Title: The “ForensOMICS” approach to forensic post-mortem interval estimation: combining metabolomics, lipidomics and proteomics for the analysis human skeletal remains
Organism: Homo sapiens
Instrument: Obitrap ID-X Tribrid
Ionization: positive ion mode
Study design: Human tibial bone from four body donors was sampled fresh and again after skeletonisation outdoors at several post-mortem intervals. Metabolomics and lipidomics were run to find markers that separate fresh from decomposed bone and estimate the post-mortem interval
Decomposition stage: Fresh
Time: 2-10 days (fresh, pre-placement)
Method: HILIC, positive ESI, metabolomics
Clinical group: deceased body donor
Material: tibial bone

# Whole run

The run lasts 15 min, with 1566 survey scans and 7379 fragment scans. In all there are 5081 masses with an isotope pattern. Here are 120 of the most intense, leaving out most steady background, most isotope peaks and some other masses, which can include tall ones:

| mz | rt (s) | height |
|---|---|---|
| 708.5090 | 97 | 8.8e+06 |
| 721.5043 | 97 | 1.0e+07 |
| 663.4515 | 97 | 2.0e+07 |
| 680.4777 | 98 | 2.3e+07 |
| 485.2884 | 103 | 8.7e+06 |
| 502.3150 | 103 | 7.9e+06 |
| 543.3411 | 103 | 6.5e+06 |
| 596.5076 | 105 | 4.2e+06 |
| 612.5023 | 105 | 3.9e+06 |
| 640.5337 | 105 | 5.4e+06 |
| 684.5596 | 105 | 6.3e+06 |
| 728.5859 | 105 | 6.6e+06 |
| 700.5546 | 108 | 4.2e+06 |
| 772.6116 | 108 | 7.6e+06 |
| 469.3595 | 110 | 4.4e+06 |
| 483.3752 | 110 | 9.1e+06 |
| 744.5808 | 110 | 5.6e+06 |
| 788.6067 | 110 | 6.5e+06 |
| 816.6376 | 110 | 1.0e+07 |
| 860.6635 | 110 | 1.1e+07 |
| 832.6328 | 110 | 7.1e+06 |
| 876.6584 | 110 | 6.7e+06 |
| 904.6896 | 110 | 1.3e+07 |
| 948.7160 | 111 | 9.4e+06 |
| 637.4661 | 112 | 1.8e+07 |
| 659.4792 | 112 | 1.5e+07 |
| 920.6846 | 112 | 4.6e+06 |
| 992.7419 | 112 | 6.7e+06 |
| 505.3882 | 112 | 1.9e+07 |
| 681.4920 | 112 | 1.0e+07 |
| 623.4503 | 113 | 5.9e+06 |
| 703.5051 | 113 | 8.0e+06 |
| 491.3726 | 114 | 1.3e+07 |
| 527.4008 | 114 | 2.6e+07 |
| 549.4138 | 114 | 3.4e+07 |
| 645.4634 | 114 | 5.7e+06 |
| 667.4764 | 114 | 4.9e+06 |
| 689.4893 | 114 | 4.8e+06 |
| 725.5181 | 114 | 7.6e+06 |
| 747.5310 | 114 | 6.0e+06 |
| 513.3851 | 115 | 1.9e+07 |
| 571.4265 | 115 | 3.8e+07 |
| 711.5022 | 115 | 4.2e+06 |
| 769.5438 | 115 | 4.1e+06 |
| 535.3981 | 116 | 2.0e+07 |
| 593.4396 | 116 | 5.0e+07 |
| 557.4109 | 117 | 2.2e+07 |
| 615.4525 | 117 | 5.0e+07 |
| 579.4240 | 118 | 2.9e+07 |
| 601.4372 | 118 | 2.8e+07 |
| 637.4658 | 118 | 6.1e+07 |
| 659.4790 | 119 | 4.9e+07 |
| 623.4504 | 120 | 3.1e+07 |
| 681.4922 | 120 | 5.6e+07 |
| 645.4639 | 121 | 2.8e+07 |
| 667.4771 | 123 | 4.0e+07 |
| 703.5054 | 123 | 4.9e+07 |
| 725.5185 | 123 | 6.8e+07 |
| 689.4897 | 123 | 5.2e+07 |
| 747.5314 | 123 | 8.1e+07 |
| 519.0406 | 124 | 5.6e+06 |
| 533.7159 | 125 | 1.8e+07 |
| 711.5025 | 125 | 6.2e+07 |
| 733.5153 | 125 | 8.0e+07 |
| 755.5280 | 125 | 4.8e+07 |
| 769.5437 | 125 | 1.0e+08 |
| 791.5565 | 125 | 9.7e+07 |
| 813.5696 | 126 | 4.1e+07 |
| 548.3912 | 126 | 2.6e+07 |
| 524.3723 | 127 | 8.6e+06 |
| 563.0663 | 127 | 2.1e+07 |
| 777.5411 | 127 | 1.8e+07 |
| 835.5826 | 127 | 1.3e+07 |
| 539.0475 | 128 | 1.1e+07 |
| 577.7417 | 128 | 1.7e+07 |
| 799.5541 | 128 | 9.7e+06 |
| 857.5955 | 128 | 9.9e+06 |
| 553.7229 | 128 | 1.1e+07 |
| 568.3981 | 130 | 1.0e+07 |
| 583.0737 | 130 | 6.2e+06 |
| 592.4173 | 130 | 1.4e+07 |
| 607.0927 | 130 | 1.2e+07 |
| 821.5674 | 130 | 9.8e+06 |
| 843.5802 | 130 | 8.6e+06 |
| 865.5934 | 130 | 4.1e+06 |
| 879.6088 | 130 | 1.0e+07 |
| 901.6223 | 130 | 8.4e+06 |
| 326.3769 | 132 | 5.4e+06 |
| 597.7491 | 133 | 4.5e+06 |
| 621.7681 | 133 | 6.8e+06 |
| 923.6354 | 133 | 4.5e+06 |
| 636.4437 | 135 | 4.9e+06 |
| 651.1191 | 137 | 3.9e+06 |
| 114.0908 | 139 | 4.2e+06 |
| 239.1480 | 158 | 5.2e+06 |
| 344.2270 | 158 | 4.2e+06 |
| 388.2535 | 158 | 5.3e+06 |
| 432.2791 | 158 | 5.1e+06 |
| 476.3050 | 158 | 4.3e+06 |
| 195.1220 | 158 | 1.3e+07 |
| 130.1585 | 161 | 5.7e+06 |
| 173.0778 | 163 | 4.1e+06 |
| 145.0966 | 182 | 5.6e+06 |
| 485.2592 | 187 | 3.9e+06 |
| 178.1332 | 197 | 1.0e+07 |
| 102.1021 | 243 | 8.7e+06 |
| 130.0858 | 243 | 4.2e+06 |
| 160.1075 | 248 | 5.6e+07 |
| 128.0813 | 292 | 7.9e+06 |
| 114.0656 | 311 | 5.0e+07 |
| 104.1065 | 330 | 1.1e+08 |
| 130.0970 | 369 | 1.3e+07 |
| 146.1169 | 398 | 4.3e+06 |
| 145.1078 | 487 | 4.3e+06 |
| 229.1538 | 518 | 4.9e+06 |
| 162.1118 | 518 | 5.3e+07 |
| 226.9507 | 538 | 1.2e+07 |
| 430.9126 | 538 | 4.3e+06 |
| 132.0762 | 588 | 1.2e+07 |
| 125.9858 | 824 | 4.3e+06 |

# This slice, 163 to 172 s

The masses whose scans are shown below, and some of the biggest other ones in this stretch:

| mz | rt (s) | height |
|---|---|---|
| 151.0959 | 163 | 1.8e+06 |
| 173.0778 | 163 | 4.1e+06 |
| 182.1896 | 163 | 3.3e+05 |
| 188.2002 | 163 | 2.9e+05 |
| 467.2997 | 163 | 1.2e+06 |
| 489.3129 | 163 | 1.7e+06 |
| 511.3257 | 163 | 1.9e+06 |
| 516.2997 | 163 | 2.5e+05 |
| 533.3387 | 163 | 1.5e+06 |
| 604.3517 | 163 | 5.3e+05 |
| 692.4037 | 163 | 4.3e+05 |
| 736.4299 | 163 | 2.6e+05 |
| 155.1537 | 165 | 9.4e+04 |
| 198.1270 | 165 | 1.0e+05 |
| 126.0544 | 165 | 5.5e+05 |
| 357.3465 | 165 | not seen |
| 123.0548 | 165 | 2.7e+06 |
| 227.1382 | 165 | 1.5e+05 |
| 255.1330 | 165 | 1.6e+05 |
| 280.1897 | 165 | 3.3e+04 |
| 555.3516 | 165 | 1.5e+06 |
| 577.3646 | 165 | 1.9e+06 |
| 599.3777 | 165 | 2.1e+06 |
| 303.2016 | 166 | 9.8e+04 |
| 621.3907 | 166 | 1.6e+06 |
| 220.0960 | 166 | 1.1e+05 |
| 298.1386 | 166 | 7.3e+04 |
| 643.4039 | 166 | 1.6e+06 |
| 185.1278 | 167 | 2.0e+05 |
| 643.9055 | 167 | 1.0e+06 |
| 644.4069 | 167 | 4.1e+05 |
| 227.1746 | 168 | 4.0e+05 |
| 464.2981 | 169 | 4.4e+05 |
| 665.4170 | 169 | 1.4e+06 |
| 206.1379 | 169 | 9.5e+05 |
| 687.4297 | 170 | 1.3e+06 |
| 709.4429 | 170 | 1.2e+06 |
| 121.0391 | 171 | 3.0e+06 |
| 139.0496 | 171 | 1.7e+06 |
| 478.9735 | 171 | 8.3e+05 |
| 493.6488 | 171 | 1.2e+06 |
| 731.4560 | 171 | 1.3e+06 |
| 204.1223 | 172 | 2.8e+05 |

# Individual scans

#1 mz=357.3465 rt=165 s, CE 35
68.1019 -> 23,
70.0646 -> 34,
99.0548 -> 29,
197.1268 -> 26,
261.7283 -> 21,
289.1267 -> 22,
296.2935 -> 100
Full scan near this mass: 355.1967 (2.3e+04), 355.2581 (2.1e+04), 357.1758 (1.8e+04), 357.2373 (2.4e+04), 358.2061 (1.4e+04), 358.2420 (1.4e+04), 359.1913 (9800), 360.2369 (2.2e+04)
Best ion formula, uncertain: C21H45N2O2+.
Possible structures for C21H44N2O2 [M+H]+ (probability):
  3-(hexadecanoylamino)-N,N-dimethylpropan-1-amine oxide, CCCCCCCCCCCCCCCC(=O)NCCC[N+](C)(C)[O-] 0.18
  something else 0.82
Fragment ions:
  70.0646 = C4H8N+
  99.0548 = C4H7N2O+
  296.2935 = C19H38NO+ loss of C2H7NO

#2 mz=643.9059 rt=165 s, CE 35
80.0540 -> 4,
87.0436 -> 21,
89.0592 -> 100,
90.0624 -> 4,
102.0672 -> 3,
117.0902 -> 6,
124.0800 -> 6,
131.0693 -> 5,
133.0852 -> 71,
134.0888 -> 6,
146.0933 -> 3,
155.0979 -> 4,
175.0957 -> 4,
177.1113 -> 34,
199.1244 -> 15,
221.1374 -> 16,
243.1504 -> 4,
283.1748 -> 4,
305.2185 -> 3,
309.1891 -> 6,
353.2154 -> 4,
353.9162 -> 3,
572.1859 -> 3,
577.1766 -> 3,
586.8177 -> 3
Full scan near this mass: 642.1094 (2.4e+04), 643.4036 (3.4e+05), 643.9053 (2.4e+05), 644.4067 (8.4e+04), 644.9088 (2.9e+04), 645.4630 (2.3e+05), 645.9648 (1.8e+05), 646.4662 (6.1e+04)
No formula scored well. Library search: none. The spectrum may be mixed.

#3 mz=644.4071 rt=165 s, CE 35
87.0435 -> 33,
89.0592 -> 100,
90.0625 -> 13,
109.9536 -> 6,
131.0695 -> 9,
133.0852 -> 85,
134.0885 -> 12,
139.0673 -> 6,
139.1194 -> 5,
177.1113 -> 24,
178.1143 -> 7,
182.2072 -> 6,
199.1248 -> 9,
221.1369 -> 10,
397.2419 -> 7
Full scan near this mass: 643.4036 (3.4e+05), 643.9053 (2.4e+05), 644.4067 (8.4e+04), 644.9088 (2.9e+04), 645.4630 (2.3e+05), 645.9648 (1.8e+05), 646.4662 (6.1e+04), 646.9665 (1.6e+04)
No formula scored well. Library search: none. The spectrum may be mixed.

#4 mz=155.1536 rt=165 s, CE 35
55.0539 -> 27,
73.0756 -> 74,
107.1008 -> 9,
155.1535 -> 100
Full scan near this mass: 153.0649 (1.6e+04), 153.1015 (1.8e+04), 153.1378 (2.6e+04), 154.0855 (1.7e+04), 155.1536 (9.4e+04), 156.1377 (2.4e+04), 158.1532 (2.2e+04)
C9H19N2+; most likely C9H18N2 as [M+H]+. No structure assigned. Likely class: Organonitrogen compounds.
Possible structures for C9H18N2 [M+H]+ (probability):
  N-cyclohexyl-N-methylethanimidamide, CC(=N)N(C)C1CCCCC1 0.14
  something else 0.86
Fragment ions:
  55.0539 = C4H7+
  73.0756 = C3H9N2+ loss of C6H10
  155.1535 = C9H19N2+ precursor

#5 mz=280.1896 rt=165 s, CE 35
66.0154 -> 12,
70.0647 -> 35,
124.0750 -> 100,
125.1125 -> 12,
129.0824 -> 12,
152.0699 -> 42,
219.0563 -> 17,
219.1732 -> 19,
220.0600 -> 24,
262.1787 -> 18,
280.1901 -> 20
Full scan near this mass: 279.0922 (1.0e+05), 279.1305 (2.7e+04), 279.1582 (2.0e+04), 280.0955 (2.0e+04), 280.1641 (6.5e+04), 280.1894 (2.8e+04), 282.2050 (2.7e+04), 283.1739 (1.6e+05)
Ion formula C16H26NO3+; adduct and structure open.
Fragment ions:
  70.0647 = C4H8N+
  124.0750 = C7H10NO+
  152.0699 = C8H10NO2+
  219.1732 = C15H23O+ loss of CH3NO2
  262.1787 = C16H24NO2+ loss of H2O
  280.1901 = C16H26NO3+ precursor

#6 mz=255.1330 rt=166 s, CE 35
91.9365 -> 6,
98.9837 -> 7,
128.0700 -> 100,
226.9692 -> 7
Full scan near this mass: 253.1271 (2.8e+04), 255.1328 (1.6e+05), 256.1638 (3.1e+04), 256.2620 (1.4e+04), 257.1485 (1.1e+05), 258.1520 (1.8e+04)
Ion formula C12H19N2O4+; adduct and structure open.
Fragment ions:
  128.0700 = C6H10NO2+

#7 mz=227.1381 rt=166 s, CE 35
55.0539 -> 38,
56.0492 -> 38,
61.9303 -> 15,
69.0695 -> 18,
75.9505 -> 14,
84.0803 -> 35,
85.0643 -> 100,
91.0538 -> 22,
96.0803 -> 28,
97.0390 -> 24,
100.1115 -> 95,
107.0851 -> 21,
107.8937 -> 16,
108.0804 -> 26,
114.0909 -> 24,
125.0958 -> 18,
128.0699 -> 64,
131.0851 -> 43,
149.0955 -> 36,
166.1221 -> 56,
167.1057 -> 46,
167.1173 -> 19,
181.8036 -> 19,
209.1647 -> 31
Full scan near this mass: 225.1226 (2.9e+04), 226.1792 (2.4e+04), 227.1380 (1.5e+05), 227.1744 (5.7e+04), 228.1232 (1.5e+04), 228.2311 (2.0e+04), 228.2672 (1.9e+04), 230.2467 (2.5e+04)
C11H19N2O3+; most likely C11H18N2O3 as [M+H]+. No structure assigned.
Possible structures for C11H18N2O3 [M+H]+ (probability):
  CC1NC(=O)NC1CC1CC1CCC(=O)O 0.05
  CC(=O)CCCC(=O)NC1CCCNC1=O (in silico) 0.04
  O=C(O)CCCCC1CCC2NC(=O)NC12 0.04
  6-(5-ethenyl-2-oxoimidazolidin-4-yl)hexanoic acid, C=CC1NC(=O)NC1CCCCCC(=O)O 0.04
  something else 0.83
Fragment ions:
  55.0539 = C4H7+
  56.0492 = C3H6N+
  69.0695 = C5H9+
  84.0803 = C5H10N+
  85.0643 = C5H9O+
  91.0538 = C7H7+
  96.0803 = C6H10N+
  97.0390 = C4H5N2O+
  100.1115 = C6H14N+
  107.0851 = C8H11+
  108.0804 = C7H10N+
  114.0909 = C6H12NO+
  125.0958 = C8H13O+
  128.0699 = C6H10NO2+ loss of C5H9NO
  131.0851 = C10H11+
  149.0955 = C10H13O+ loss of CH6N2O2
  166.1221 = C10H16NO+ loss of CH3NO2
  167.1057 = C10H15O2+ loss of CH4N2O
  167.1173 = C9H15N2O+ loss of C2H4O2

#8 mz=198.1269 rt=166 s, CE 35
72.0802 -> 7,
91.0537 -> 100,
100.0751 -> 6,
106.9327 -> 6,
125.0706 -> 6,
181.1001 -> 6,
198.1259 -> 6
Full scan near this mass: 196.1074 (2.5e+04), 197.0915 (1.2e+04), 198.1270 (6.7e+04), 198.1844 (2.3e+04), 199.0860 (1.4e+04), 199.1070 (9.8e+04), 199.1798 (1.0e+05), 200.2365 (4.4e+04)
Ion formula C14H16N+; adduct and structure open.
Fragment ions:
  72.0802 = C4H10N+
  91.0537 = C7H7+
  181.1001 = C14H13+ loss of NH3
  198.1259 = C14H16N+ precursor

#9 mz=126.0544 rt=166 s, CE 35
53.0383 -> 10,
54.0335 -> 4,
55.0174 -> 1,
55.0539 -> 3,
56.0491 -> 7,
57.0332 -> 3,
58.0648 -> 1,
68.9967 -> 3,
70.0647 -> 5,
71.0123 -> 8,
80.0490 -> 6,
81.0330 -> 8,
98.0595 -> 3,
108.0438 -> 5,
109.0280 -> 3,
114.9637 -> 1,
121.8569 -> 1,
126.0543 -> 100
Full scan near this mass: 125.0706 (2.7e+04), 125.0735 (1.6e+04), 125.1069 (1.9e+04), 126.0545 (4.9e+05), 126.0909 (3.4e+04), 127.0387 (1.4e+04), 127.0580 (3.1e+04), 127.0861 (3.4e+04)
Ion formula C6H8NO2+; adduct and structure open. Possibly formed in the source.
Fragment ions:
  53.0383 = C4H5+ loss of C2H3NO2
  54.0335 = C3H4N+ loss of C3H4O2
  55.0174 = C3H3O+ loss of C3H5NO
  55.0539 = C4H7+ loss of C2HNO2
  56.0491 = C3H6N+ loss of C3H2O2
  57.0332 = C3H5O+ loss of C3H3NO
  68.9967 = C3HO2+ loss of C3H7N
  70.0647 = C4H8N+ loss of C2O2
  71.0123 = C3H3O2+ loss of C3H5N
  80.0490 = C5H6N+ loss of CH2O2
  81.0330 = C5H5O+ loss of CH3NO
  98.0595 = C5H8NO+ loss of CO
  108.0438 = C6H6NO+ loss of H2O
  109.0280 = C6H5O2+ loss of NH3
  126.0543 = C6H8NO2+ precursor

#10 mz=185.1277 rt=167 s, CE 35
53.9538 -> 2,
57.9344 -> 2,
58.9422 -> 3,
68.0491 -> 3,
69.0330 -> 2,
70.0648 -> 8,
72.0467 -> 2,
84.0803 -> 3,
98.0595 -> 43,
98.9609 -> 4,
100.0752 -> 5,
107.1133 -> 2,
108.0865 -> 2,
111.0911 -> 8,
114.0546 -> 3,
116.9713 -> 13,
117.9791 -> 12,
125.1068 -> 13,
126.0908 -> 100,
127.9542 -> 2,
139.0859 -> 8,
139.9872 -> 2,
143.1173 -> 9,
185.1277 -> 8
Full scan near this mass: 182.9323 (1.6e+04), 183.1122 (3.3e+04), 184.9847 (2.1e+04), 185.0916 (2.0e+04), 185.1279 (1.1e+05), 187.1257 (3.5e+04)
Likely N-[3-(2-oxopyrrolidin-1-yl)propyl]acetamide, CC(=O)NCCCN1CCCC1=O (C9H16N2O2, [M+H]+). Likely class: Pyrrolidines.
Possible structures for C9H16N2O2 [M+H]+ (probability):
  N-[3-(2-oxopyrrolidin-1-yl)propyl]acetamide, CC(=O)NCCCN1CCCC1=O 0.75
  something else 0.25
Fragment ions:
  70.0648 = C4H8N+ pyrrolinium (proline/pyrrolidine immonium)
  98.0595 = C5H8NO+ loss of C4H9NO
  100.0752 = C5H10NO+ loss of C4H7NO
  111.0911 = C6H11N2+ loss of C3H6O2
  125.1068 = C7H13N2+ loss of C2H4O2
  126.0908 = C7H12NO+ loss of C2H5NO
  139.0859 = C7H11N2O+ loss of C2H6O
  143.1173 = C7H15N2O+ loss of C2H2O
  185.1277 = C9H17N2O2+ precursor

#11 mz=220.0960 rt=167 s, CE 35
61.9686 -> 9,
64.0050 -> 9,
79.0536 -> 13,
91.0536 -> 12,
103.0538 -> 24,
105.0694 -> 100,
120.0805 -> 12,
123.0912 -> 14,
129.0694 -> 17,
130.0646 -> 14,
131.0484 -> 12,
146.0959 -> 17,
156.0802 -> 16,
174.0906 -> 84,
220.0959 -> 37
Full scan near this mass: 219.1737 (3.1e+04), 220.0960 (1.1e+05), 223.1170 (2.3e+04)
Ion formula C12H14NO3+; adduct and structure open. Likely class: Carboxylic acids and derivatives.
Fragment ions:
  79.0536 = C6H7+
  91.0536 = C7H7+
  103.0538 = C8H7+
  105.0694 = C8H9+
  120.0805 = C8H10N+
  129.0694 = C10H9+ loss of C2H5NO3
  130.0646 = C9H8N+ loss of C3H6O3
  131.0484 = C9H7O+ loss of C3H7NO2
  146.0959 = C10H12N+ loss of C2H2O3
  156.0802 = C11H10N+ loss of CH2O2 + H2O
  174.0906 = C11H12NO+ loss of CH2O2
  220.0959 = C12H14NO3+ precursor

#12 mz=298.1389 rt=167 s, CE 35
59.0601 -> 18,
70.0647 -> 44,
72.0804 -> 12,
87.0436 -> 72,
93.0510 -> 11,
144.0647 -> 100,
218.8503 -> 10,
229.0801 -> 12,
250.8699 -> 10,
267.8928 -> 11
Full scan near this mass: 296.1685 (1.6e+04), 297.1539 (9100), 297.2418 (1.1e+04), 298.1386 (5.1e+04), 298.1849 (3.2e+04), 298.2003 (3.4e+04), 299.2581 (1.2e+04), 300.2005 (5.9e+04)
Best ion formula, uncertain: C13H20N3O5+. The spectrum may be mixed.
Fragment ions:
  59.0601 = C2H7N2+
  70.0647 = C4H8N+
  72.0804 = C4H10N+
  87.0436 = C4H7O2+
  144.0647 = C6H10NO3+
  229.0801 = C9H13N2O5+ loss of C4H7N

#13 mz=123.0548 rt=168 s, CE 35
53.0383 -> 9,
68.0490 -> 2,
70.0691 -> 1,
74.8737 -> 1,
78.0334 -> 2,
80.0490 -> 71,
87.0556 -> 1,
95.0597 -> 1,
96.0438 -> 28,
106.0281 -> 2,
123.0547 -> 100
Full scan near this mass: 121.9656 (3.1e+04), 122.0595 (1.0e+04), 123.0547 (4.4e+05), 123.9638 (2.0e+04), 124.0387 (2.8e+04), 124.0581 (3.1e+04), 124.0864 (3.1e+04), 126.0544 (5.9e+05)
Level 2: Nicotinamide | C6H6N2O | [M+H]+ | c1(C(N)=O)cccnc1.
Fragment ions:
  53.0383 = C4H5+ loss of C2H2N2O
  68.0490 = C4H6N+ loss of C2HNO
  78.0334 = C5H4N+ loss of CH3NO
  80.0490 = C5H6N+ loss of HNCO
  96.0438 = C5H6NO+ loss of HCN
  106.0281 = C6H4NO+ loss of NH3
  123.0547 = C6H7N2O+ precursor

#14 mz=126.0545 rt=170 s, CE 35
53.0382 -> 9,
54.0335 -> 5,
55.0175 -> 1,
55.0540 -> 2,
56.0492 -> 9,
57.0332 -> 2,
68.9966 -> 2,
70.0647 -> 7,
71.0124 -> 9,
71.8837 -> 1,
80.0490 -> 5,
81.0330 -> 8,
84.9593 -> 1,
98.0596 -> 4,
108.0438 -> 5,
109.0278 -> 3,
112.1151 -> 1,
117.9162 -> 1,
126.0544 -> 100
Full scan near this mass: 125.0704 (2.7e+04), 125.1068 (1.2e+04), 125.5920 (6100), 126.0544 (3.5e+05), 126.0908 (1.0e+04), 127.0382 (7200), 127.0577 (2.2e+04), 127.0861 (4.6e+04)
Ion formula C6H8NO2+; adduct and structure open. Possibly formed in the source.
Fragment ions:
  53.0382 = C4H5+ loss of C2H3NO2
  54.0335 = C3H4N+ loss of C3H4O2
  55.0175 = C3H3O+ loss of C3H5NO
  55.0540 = C4H7+ loss of C2HNO2
  56.0492 = C3H6N+ loss of C3H2O2
  57.0332 = C3H5O+ loss of C3H3NO
  68.9966 = C3HO2+ loss of C3H7N
  70.0647 = C4H8N+ loss of C2O2
  71.0124 = C3H3O2+ loss of C3H5N
  80.0490 = C5H6N+ loss of CH2O2
  81.0330 = C5H5O+ loss of CH3NO
  98.0596 = C5H8NO+ loss of CO
  108.0438 = C6H6NO+ loss of H2O
  109.0278 = C6H5O2+ loss of NH3
  126.0544 = C6H8NO2+ precursor

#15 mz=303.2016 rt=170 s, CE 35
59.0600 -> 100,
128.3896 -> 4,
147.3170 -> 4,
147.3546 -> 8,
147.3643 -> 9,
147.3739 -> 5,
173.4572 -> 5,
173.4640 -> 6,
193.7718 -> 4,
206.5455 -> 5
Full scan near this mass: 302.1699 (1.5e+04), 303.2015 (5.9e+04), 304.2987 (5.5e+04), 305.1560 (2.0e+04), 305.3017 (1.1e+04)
Best ion formula, uncertain: C13H27N4O4+. This ion alone may not settle the call.
Fragment ions:
  59.0600 = C2H7N2+

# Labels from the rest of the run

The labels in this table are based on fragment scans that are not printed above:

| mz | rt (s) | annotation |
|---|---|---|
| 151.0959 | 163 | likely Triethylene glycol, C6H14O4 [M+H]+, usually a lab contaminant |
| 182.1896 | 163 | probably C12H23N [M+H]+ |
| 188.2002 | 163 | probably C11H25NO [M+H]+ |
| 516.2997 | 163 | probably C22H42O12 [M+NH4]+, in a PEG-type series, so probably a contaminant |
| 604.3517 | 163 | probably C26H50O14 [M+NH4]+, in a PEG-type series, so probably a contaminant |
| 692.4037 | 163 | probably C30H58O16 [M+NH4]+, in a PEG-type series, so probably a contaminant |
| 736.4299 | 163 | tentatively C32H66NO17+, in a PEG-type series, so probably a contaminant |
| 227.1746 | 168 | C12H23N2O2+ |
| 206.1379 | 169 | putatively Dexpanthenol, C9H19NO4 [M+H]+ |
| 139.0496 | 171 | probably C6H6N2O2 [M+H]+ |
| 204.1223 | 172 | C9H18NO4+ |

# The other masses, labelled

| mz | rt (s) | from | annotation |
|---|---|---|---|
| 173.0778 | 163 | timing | probably [M+Na]+ of the molecule that gives 151.0959 (likely Triethylene glycol), usually a lab contaminant |
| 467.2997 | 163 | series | probably a PEG-type polymer or detergent, one of a series 44.026 Da apart in neutral mass |
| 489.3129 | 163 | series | probably a PEG-type polymer or detergent, one of a series 44.026 Da apart in neutral mass |
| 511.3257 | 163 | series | probably a PEG-type polymer or detergent, one of a series 44.026 Da apart in neutral mass |
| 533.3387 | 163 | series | probably a PEG-type polymer or detergent, one of a series 44.026 Da apart in neutral mass |
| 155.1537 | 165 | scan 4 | probably C9H18N2 [M+H]+ |
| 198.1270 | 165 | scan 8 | C14H16N+ |
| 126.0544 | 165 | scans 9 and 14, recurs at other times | C6H8NO2+ (perhaps background, or a peak's tail) |
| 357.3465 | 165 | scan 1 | tentatively C21H45N2O2+ (not in the survey scan, so doubtful) |
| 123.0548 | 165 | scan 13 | putatively Nicotinamide, C6H6N2O [M+H]+ |
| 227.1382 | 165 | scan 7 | probably C11H18N2O3 [M+H]+ |
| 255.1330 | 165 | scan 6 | C12H19N2O4+ |
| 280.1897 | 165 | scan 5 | C16H26NO3+ |
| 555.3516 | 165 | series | probably a PEG-type polymer or detergent, one of a series 44.026 Da apart in neutral mass |
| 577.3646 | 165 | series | probably a PEG-type polymer or detergent, one of a series 44.026 Da apart in neutral mass |
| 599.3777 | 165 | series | probably a PEG-type polymer or detergent, one of a series 44.026 Da apart in neutral mass |
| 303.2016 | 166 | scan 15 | tentatively C13H27N4O4+ |
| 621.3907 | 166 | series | probably a PEG-type polymer or detergent, one of a series 44.026 Da apart in neutral mass |
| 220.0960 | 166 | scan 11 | C12H14NO3+ |
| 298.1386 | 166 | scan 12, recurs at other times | tentatively C13H20N3O5+ (the spectrum may be mixed) (perhaps background, or a peak's tail) |
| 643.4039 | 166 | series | probably a PEG-type polymer or detergent, one of a series 44.026 Da apart in neutral mass |
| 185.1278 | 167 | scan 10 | likely N-[3-(2-oxopyrrolidin-1-yl)propyl]acetamide, C9H16N2O2 [M+H]+ |
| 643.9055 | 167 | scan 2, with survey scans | probably an isotope peak of 643.4039 |
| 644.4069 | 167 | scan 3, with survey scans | probably an isotope peak of 643.4039 |
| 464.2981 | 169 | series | probably a PEG-type polymer or detergent, one of a series 44.026 Da apart in neutral mass |
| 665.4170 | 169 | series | probably a PEG-type polymer or detergent, one of a series 44.026 Da apart in neutral mass |
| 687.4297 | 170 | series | probably a PEG-type polymer or detergent, one of a series 44.026 Da apart in neutral mass |
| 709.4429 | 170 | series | probably a PEG-type polymer or detergent, one of a series 44.026 Da apart in neutral mass |
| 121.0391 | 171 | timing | probably [M+H-H2O]+ of the molecule that gives 139.0496 (C6H6N2O2) |
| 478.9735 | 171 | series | probably a PEG-type polymer or detergent, one of a series 44.026 Da apart in neutral mass |
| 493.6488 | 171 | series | probably a PEG-type polymer or detergent, one of a series 44.026 Da apart in neutral mass |
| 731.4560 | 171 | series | probably a PEG-type polymer or detergent, one of a series 44.026 Da apart in neutral mass |

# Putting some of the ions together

- At 163 s, 2 masses probably come from one molecule, likely Triethylene glycol (C6H14O4), usually a lab contaminant: 151.0959 [M+H]+ and 173.0778 [M+Na]+.
- At 171 s, 2 masses probably come from one molecule, C6H6N2O2: 139.0496 [M+H]+ and 121.0391 [M+H-H2O]+.